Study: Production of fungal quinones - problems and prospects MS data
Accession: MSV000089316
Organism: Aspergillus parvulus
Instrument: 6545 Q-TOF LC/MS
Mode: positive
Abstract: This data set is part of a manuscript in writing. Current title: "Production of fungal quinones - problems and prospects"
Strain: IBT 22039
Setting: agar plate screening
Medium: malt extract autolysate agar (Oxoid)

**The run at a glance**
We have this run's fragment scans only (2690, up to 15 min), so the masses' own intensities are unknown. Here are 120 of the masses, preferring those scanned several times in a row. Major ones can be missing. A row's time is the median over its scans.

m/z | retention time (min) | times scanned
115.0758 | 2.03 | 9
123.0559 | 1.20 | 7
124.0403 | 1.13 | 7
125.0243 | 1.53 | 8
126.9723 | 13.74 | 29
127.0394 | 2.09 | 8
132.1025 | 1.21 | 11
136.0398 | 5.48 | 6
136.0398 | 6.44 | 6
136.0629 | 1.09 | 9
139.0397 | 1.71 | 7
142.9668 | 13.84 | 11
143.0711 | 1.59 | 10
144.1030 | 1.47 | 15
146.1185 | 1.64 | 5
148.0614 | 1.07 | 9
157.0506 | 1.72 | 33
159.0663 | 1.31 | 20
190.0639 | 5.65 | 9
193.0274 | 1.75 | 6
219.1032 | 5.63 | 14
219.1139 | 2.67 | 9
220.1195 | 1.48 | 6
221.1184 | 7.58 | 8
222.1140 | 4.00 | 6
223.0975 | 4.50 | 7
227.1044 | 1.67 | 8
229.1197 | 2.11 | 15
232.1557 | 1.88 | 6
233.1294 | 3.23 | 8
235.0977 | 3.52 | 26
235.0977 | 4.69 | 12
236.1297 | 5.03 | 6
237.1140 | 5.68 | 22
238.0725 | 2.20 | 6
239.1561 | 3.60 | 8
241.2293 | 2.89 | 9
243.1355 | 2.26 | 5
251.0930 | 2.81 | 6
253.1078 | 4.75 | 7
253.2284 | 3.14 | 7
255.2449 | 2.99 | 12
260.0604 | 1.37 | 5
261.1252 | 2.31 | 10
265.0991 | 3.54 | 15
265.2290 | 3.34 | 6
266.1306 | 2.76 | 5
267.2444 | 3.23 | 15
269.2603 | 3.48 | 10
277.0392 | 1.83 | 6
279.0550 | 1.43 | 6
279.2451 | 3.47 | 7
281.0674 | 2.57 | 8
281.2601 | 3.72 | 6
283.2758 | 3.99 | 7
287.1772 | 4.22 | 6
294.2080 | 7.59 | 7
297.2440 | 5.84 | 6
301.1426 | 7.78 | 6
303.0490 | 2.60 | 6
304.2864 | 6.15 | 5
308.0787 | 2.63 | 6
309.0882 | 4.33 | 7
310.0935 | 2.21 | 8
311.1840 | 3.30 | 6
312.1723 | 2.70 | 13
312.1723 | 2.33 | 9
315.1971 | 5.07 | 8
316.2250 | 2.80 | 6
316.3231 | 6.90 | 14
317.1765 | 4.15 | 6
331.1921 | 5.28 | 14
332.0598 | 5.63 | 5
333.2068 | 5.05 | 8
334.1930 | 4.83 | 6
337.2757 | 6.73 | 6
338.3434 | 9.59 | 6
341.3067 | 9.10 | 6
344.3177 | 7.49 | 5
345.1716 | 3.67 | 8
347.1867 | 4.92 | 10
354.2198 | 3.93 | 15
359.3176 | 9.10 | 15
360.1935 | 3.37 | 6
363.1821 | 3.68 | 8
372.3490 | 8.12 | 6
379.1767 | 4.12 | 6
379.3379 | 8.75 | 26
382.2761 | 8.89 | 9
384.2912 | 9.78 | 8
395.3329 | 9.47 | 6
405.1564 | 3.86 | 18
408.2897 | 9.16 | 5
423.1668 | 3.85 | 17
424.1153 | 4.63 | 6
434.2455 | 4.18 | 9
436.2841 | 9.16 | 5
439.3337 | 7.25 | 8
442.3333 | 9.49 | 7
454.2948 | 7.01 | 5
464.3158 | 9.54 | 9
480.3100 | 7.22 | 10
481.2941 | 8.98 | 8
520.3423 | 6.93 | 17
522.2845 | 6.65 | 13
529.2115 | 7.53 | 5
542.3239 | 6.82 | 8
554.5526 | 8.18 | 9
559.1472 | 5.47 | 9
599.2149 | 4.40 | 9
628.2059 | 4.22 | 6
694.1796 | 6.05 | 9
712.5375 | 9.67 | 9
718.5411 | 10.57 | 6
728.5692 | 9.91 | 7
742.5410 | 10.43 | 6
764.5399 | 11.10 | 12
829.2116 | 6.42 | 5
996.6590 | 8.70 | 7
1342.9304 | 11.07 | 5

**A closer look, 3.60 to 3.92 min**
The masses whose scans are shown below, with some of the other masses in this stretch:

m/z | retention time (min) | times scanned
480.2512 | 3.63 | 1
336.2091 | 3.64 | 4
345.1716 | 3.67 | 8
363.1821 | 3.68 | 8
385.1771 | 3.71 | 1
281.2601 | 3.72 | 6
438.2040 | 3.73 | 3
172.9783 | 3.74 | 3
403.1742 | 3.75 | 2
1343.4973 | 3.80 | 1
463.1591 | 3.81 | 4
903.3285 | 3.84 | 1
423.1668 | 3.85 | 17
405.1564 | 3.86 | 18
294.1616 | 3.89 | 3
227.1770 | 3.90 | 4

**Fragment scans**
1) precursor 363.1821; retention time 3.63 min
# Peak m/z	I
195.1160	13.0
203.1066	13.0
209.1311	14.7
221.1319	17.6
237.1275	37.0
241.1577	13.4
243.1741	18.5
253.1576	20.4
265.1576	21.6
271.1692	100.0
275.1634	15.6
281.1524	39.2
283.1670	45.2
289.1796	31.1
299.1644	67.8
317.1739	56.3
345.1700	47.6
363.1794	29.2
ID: C20H27O6+; most likely C20H26O6 as [M+H]+. No structure assigned.
Peaks: m/z 195.1160 C15H15+; m/z 203.1066 C13H15O2+; m/z 209.1311 C16H17+; m/z 221.1319 C17H17+; m/z 241.1577 C17H21O+; m/z 243.1741 C17H23O+; m/z 253.1576 C18H21O+; m/z 265.1576 C19H21O+; m/z 271.1692 C18H23O2+ (C2H4O4 lost); m/z 275.1634 C17H23O3+ (C3H4O3 lost); m/z 281.1524 C19H21O2+; m/z 283.1670 C19H23O2+ (CH4O4 lost); m/z 289.1796 C18H25O3+ (C2H2O3 lost); m/z 317.1739 C19H25O4+ (CH2O2 lost); m/z 363.1794 C20H27O6+ (precursor)

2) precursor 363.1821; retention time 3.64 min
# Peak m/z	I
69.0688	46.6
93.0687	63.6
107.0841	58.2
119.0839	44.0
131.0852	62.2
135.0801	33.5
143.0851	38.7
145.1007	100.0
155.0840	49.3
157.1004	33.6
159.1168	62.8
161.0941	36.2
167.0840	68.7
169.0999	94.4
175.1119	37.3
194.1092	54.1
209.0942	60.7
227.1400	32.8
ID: C20H27O6+; most likely C20H26O6 as [M+H]+. No structure assigned.
Peaks: m/z 69.0688 C5H9+; m/z 93.0687 C7H9+; m/z 107.0841 C8H11+; m/z 119.0839 C9H11+; m/z 131.0852 C10H11+; m/z 135.0801 C9H11O+; m/z 143.0851 C11H11+; m/z 145.1007 C11H13+; m/z 155.0840 C12H11+; m/z 157.1004 C12H13+; m/z 159.1168 C12H15+; m/z 161.0941 C11H13O+; m/z 167.0840 C13H11+; m/z 169.0999 C13H13+

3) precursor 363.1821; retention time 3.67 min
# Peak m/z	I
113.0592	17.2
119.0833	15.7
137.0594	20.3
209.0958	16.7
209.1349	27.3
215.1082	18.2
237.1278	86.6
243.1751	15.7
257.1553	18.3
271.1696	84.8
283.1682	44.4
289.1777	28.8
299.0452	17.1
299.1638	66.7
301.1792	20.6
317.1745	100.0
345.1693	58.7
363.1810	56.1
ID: Losses from the precursor: C2H2O3 to 289.1777.

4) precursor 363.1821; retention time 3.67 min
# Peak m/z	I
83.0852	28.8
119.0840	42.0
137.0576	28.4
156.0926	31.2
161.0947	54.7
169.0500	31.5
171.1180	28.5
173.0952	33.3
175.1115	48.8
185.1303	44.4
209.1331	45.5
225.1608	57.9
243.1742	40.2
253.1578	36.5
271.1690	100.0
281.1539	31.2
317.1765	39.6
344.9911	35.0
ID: C20H27O6+; most likely C20H26O6 as [M+H]+. No structure assigned.
Candidates for C20H26O6 [M+H]+, with the chance of each: gibberellin A25, C=C1CC23CC1CCC2C1(C(=O)O)CCCC(C)(C(=O)O)C1C3C(=O)O, p=0.16; Gibberellin A19, C=C1CC23CC1(O)CCC2C1(C=O)CCCC(C)(C(=O)O)C1C3C(=O)O, p=0.16; CC1CCC2(C(=O)O)C(CCC3OC32C)C1(CCc1ccoc1)C(=O)O, p=0.07; Gibberellin A36, C=C1CC23CC1CCC2C1(C=O)CCC(O)C(C)(C(=O)O)C1C3C(=O)O, p=0.06; not listed, p=0.55
Peaks: m/z 83.0852 C6H11+; m/z 119.0840 C9H11+; m/z 156.0926 C12H12+•; m/z 161.0947 C11H13O+; m/z 173.0952 C12H13O+; m/z 175.1115 C12H15O+; m/z 185.1303 C14H17+; m/z 225.1608 C17H21+; m/z 243.1742 C17H23O+; m/z 253.1578 C18H21O+; m/z 271.1690 C18H23O2+ (C2H4O4 lost)

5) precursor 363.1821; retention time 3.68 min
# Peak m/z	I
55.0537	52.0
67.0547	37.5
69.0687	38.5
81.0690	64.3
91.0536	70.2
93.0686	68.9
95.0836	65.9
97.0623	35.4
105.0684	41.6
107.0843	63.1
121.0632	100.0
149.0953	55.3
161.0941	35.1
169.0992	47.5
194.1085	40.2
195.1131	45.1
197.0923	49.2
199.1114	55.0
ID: C20H27O6+; most likely C20H26O6 as [M+H]+. No structure assigned.
Candidates for C20H26O6 [M+H]+, with the chance of each: Enmein, C=C1C(=O)C23CC1CCC2C12COC(O)C1C(C)(C)C(O)CC2OC3=O, p=0.38; Nodosin, C=C1C(=O)C23CC1CC(O)C2C12COC(O)C1C(C)(C)CCC2OC3=O, p=0.11; not listed, p=0.51
Peaks: m/z 55.0537 C4H7+; m/z 67.0547 C5H7+; m/z 69.0687 C5H9+; m/z 81.0690 C6H9+; m/z 91.0536 C7H7+; m/z 93.0686 C7H9+; m/z 105.0684 C8H9+; m/z 107.0843 C8H11+; m/z 121.0632 C8H9O+; m/z 149.0953 C10H13O+; m/z 161.0941 C11H13O+; m/z 169.0992 C13H13+; m/z 194.1085 C15H14+•; m/z 199.1114 C14H15O+

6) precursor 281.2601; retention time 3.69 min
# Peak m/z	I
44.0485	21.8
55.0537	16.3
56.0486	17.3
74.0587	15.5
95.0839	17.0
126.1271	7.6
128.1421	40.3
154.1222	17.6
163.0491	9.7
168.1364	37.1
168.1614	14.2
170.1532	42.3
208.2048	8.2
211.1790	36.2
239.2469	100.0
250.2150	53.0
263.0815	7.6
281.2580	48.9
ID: Best ion formula, uncertain: C17H33N2O+.
Peaks: m/z 44.0485 C2H6N+; m/z 55.0537 C4H7+; m/z 56.0486 C3H6N+; m/z 74.0587 C3H8NO+; m/z 95.0839 C7H11+; m/z 126.1271 C8H16N+; m/z 128.1421 C8H18N+; m/z 154.1222 C9H16NO+; m/z 168.1364 C10H18NO+; m/z 170.1532 C10H20NO+; m/z 208.2048 C14H26N+ (C3H7NO lost); m/z 211.1790 C12H23N2O+ (C5H10 lost); m/z 239.2469 C15H31N2+ (C2H2O lost); m/z 250.2150 C16H28NO+ (CH5N lost); m/z 281.2580 C17H33N2O+ (precursor)

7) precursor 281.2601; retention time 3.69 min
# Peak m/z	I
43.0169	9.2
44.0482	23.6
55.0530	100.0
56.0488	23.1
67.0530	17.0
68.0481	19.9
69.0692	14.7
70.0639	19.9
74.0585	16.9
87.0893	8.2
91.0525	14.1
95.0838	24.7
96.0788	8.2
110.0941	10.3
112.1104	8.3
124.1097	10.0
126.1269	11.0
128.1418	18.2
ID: Best ion formula, uncertain: C17H33N2O+. This scan alone may not settle the call.
Peaks: m/z 43.0169 C2H3O+; m/z 44.0482 C2H6N+; m/z 55.0530 C4H7+; m/z 56.0488 C3H6N+; m/z 67.0530 C5H7+; m/z 68.0481 C4H6N+; m/z 69.0692 C5H9+; m/z 70.0639 C4H8N+; m/z 74.0585 C3H8NO+; m/z 112.1104 C7H14N+; m/z 126.1269 C8H16N+; m/z 128.1418 C8H18N+

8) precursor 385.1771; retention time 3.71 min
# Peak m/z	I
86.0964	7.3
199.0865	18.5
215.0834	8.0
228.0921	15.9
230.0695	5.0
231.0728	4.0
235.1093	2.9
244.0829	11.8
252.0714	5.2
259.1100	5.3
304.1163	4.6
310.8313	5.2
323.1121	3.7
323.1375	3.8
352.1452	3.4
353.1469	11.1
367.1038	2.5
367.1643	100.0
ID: C21H25N2O5+; most likely C21H24N2O5 as [M+H]+. No structure assigned.
Peaks: m/z 86.0964 C5H12N+; m/z 199.0865 C12H11N2O+; m/z 228.0921 C18H12+•; m/z 244.0829 C13H12N2O3+•; m/z 259.1100 C19H15O+; m/z 304.1163 C16H18NO5+ (C5H7N lost); m/z 353.1469 C20H21N2O4+ (CH4O lost); m/z 367.1643 C21H23N2O4+ (H2O lost)

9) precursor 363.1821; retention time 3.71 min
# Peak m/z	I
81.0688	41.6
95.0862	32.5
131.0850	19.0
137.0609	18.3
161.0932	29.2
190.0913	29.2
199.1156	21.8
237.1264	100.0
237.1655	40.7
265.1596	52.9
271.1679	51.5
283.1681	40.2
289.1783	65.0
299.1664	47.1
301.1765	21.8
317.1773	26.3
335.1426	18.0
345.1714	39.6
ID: C20H27O6+; most likely C20H26O6 as [M+H]+. No structure assigned.

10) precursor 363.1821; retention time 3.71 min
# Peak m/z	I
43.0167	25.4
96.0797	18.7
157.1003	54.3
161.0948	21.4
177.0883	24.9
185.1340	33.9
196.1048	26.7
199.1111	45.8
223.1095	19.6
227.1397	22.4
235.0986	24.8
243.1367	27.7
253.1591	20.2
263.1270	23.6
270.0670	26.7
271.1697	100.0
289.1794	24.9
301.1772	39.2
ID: Best ion formula, uncertain: C20H27O6+. This scan alone may not settle the call.

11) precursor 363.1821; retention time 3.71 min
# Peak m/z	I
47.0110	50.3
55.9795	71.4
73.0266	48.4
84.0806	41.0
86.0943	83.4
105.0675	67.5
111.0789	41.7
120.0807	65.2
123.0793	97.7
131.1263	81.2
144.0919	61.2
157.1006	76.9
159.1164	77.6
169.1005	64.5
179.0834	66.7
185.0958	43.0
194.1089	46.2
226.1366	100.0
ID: Low-mass fragments fit 169.1005 C13H13+, 159.1164 C12H15+, 157.1006 C12H13+, 120.0807 C8H10N+, 84.0806 C5H10N+. Commonly read as 120.0807 (phenylalanine immonium), 84.0806 (lysine or pipecolate immonium), though other structures fit.

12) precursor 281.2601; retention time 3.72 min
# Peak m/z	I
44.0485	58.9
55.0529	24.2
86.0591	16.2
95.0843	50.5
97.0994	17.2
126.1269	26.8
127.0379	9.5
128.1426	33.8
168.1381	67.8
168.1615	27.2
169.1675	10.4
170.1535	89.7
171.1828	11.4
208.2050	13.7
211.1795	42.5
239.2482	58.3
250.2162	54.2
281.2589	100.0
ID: Best ion formula, uncertain: C17H33N2O+.
Peaks: m/z 44.0485 C2H6N+; m/z 55.0529 C4H7+; m/z 86.0591 C4H8NO+; m/z 95.0843 C7H11+; m/z 126.1269 C8H16N+; m/z 128.1426 C8H18N+; m/z 168.1381 C10H18NO+; m/z 170.1535 C10H20NO+; m/z 208.2050 C14H26N+ (C3H7NO lost); m/z 211.1795 C12H23N2O+ (C5H10 lost); m/z 239.2482 C15H31N2+ (C2H2O lost); m/z 250.2162 C16H28NO+ (CH5N lost); m/z 281.2589 C17H33N2O+ (precursor)

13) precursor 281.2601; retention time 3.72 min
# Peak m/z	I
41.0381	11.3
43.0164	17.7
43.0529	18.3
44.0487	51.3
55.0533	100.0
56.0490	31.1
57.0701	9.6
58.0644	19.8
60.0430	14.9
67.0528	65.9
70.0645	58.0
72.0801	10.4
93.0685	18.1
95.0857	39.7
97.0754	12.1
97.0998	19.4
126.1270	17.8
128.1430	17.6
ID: Best ion formula, uncertain: C17H33N2O+. This scan alone may not settle the call.
Peaks: m/z 41.0381 C3H5+; m/z 43.0529 C3H7+; m/z 44.0487 C2H6N+; m/z 55.0533 C4H7+; m/z 56.0490 C3H6N+; m/z 57.0701 C4H9+; m/z 58.0644 C3H8N+; m/z 60.0430 C2H6NO+; m/z 67.0528 C5H7+; m/z 70.0645 C4H8N+; m/z 72.0801 C4H10N+; m/z 93.0685 C7H9+; m/z 95.0857 C7H11+; m/z 97.0754 C5H9N2+; m/z 97.0998 C7H13+; m/z 126.1270 C8H16N+; m/z 128.1430 C8H18N+

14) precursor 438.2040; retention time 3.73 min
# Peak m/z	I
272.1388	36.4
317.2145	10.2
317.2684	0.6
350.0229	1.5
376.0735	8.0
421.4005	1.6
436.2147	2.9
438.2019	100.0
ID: Best ion formula, uncertain: C24H28N3O5+.

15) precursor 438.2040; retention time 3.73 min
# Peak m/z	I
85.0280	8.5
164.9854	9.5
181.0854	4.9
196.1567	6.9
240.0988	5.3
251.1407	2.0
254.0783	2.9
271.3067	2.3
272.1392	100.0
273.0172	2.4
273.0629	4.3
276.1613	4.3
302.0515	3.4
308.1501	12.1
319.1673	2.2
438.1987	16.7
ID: Low-mass fragments fit 85.0280 C4H5O2+. Formula candidates: C24H28N3O5+, score 0.36.

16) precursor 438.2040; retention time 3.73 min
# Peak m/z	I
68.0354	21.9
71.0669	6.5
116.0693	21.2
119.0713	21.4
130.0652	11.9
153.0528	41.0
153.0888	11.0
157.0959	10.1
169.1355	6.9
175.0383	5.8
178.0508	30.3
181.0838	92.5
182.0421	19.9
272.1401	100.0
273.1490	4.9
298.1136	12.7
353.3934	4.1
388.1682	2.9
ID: Low-mass fragments fit 130.0652 C9H8N+, 116.0693 C5H10NO2+.

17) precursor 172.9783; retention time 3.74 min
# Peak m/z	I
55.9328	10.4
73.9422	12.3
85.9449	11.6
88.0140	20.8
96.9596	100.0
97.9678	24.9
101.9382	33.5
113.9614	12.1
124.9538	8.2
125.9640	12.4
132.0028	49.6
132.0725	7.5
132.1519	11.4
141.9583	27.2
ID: Likely inorganic or metal-containing ion.

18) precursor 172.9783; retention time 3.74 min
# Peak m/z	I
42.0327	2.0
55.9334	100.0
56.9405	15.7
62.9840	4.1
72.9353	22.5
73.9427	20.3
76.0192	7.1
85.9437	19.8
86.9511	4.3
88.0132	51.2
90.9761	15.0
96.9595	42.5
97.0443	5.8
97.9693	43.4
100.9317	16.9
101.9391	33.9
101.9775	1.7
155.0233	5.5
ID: Likely inorganic or metal-containing ion.

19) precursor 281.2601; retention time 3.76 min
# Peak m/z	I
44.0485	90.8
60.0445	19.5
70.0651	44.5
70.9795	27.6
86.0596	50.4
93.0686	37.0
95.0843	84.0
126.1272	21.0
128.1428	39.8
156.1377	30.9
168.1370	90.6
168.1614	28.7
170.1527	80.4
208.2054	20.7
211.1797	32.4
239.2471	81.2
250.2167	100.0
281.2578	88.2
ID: Best ion formula, uncertain: C17H33N2O+.
Peaks: m/z 44.0485 C2H6N+; m/z 60.0445 C2H6NO+; m/z 70.0651 C4H8N+; m/z 86.0596 C4H8NO+; m/z 93.0686 C7H9+; m/z 95.0843 C7H11+; m/z 126.1272 C8H16N+; m/z 128.1428 C8H18N+; m/z 156.1377 C9H18NO+; m/z 168.1370 C10H18NO+; m/z 170.1527 C10H20NO+; m/z 208.2054 C14H26N+ (C3H7NO lost); m/z 211.1797 C12H23N2O+ (C5H10 lost); m/z 239.2471 C15H31N2+ (C2H2O lost); m/z 281.2578 C17H33N2O+ (precursor)

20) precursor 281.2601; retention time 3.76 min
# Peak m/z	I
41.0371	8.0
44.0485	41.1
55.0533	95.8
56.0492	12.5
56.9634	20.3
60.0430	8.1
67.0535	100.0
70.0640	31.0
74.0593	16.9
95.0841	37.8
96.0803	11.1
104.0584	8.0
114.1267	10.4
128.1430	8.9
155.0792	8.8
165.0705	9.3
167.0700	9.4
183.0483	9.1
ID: Best ion formula, uncertain: C17H33N2O+. This scan alone may not settle the call.
Peaks: m/z 44.0485 C2H6N+; m/z 55.0533 C4H7+; m/z 56.0492 C3H6N+; m/z 60.0430 C2H6NO+; m/z 67.0535 C5H7+; m/z 70.0640 C4H8N+; m/z 74.0593 C3H8NO+; m/z 95.0841 C7H11+; m/z 96.0803 C6H10N+; m/z 114.1267 C7H16N+; m/z 128.1430 C8H18N+

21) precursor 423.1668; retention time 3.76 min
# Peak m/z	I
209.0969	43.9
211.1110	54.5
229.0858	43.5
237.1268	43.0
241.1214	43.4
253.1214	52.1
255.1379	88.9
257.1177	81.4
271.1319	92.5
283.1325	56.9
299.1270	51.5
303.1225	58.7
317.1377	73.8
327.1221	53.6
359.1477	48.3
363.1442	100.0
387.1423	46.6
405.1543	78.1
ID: C21H27O9+; most likely C21H26O9 as [M+H]+. No structure assigned.
Peaks: m/z 211.1110 C15H15O+; m/z 229.0858 C14H13O3+; m/z 237.1268 C17H17O+; m/z 241.1214 C16H17O2+; m/z 253.1214 C17H17O2+; m/z 255.1379 C17H19O2+; m/z 271.1319 C17H19O3+; m/z 283.1325 C18H19O3+; m/z 299.1270 C18H19O4+; m/z 303.1225 C17H19O5+; m/z 317.1377 C18H21O5+; m/z 327.1221 C19H19O5+; m/z 359.1477 C20H23O6+ (CH2O2 + H2O lost); m/z 387.1423 C21H23O7+ (2 H2O lost); m/z 405.1543 C21H25O8+ (H2O lost)

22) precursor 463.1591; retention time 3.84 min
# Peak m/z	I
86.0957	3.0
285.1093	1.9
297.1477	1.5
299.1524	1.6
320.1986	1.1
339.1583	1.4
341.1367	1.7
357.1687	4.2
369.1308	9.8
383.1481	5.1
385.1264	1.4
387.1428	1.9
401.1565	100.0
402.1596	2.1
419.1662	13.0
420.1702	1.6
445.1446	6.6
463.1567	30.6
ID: Precursor ion composition C18H18F3N10O2+; no structure assigned.
Peaks: m/z 357.1687 C15H18FN10+; m/z 401.1565 C16H18FN10O2+ (C2F2 lost); m/z 419.1662 C17H18F3N10+ (CO2 lost); m/z 445.1446 C18H16F3N10O+ (H2O lost); m/z 463.1567 C18H18F3N10O2+ (precursor)

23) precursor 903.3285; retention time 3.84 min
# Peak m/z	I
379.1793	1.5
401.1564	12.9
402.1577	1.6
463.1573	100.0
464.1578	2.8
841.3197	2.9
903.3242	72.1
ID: Best ion formula, uncertain: C42H56NaO20+.

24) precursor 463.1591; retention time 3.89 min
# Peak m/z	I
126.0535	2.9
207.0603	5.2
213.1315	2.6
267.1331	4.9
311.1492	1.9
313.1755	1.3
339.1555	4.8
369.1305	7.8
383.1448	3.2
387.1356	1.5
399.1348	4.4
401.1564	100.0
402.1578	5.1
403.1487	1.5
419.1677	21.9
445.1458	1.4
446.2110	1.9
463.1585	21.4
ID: Formula candidates: C22H22F3N4O4+, score 0.12.

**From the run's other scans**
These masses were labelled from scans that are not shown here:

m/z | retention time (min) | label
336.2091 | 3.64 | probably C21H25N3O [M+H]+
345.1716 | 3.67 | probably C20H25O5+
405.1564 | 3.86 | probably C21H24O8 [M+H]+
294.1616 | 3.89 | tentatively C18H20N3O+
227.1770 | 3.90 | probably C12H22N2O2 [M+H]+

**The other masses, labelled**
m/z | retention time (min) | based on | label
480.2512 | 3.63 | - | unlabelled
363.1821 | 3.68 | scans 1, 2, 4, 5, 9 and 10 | probably C20H26O6 [M+H]+
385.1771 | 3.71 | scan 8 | probably C21H24N2O5 [M+H]+
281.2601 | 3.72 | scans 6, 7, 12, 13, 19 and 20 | tentatively C17H33N2O+
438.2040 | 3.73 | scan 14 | tentatively C24H28N3O5+
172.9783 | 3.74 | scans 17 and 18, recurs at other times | probably an inorganic or metal-containing ion (perhaps background, or a peak's tail)
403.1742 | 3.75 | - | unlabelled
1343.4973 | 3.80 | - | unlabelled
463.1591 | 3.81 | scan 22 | C18H18F3N10O2+
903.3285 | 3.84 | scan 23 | tentatively C42H56NaO20+
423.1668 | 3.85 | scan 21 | probably C21H26O9 [M+H]+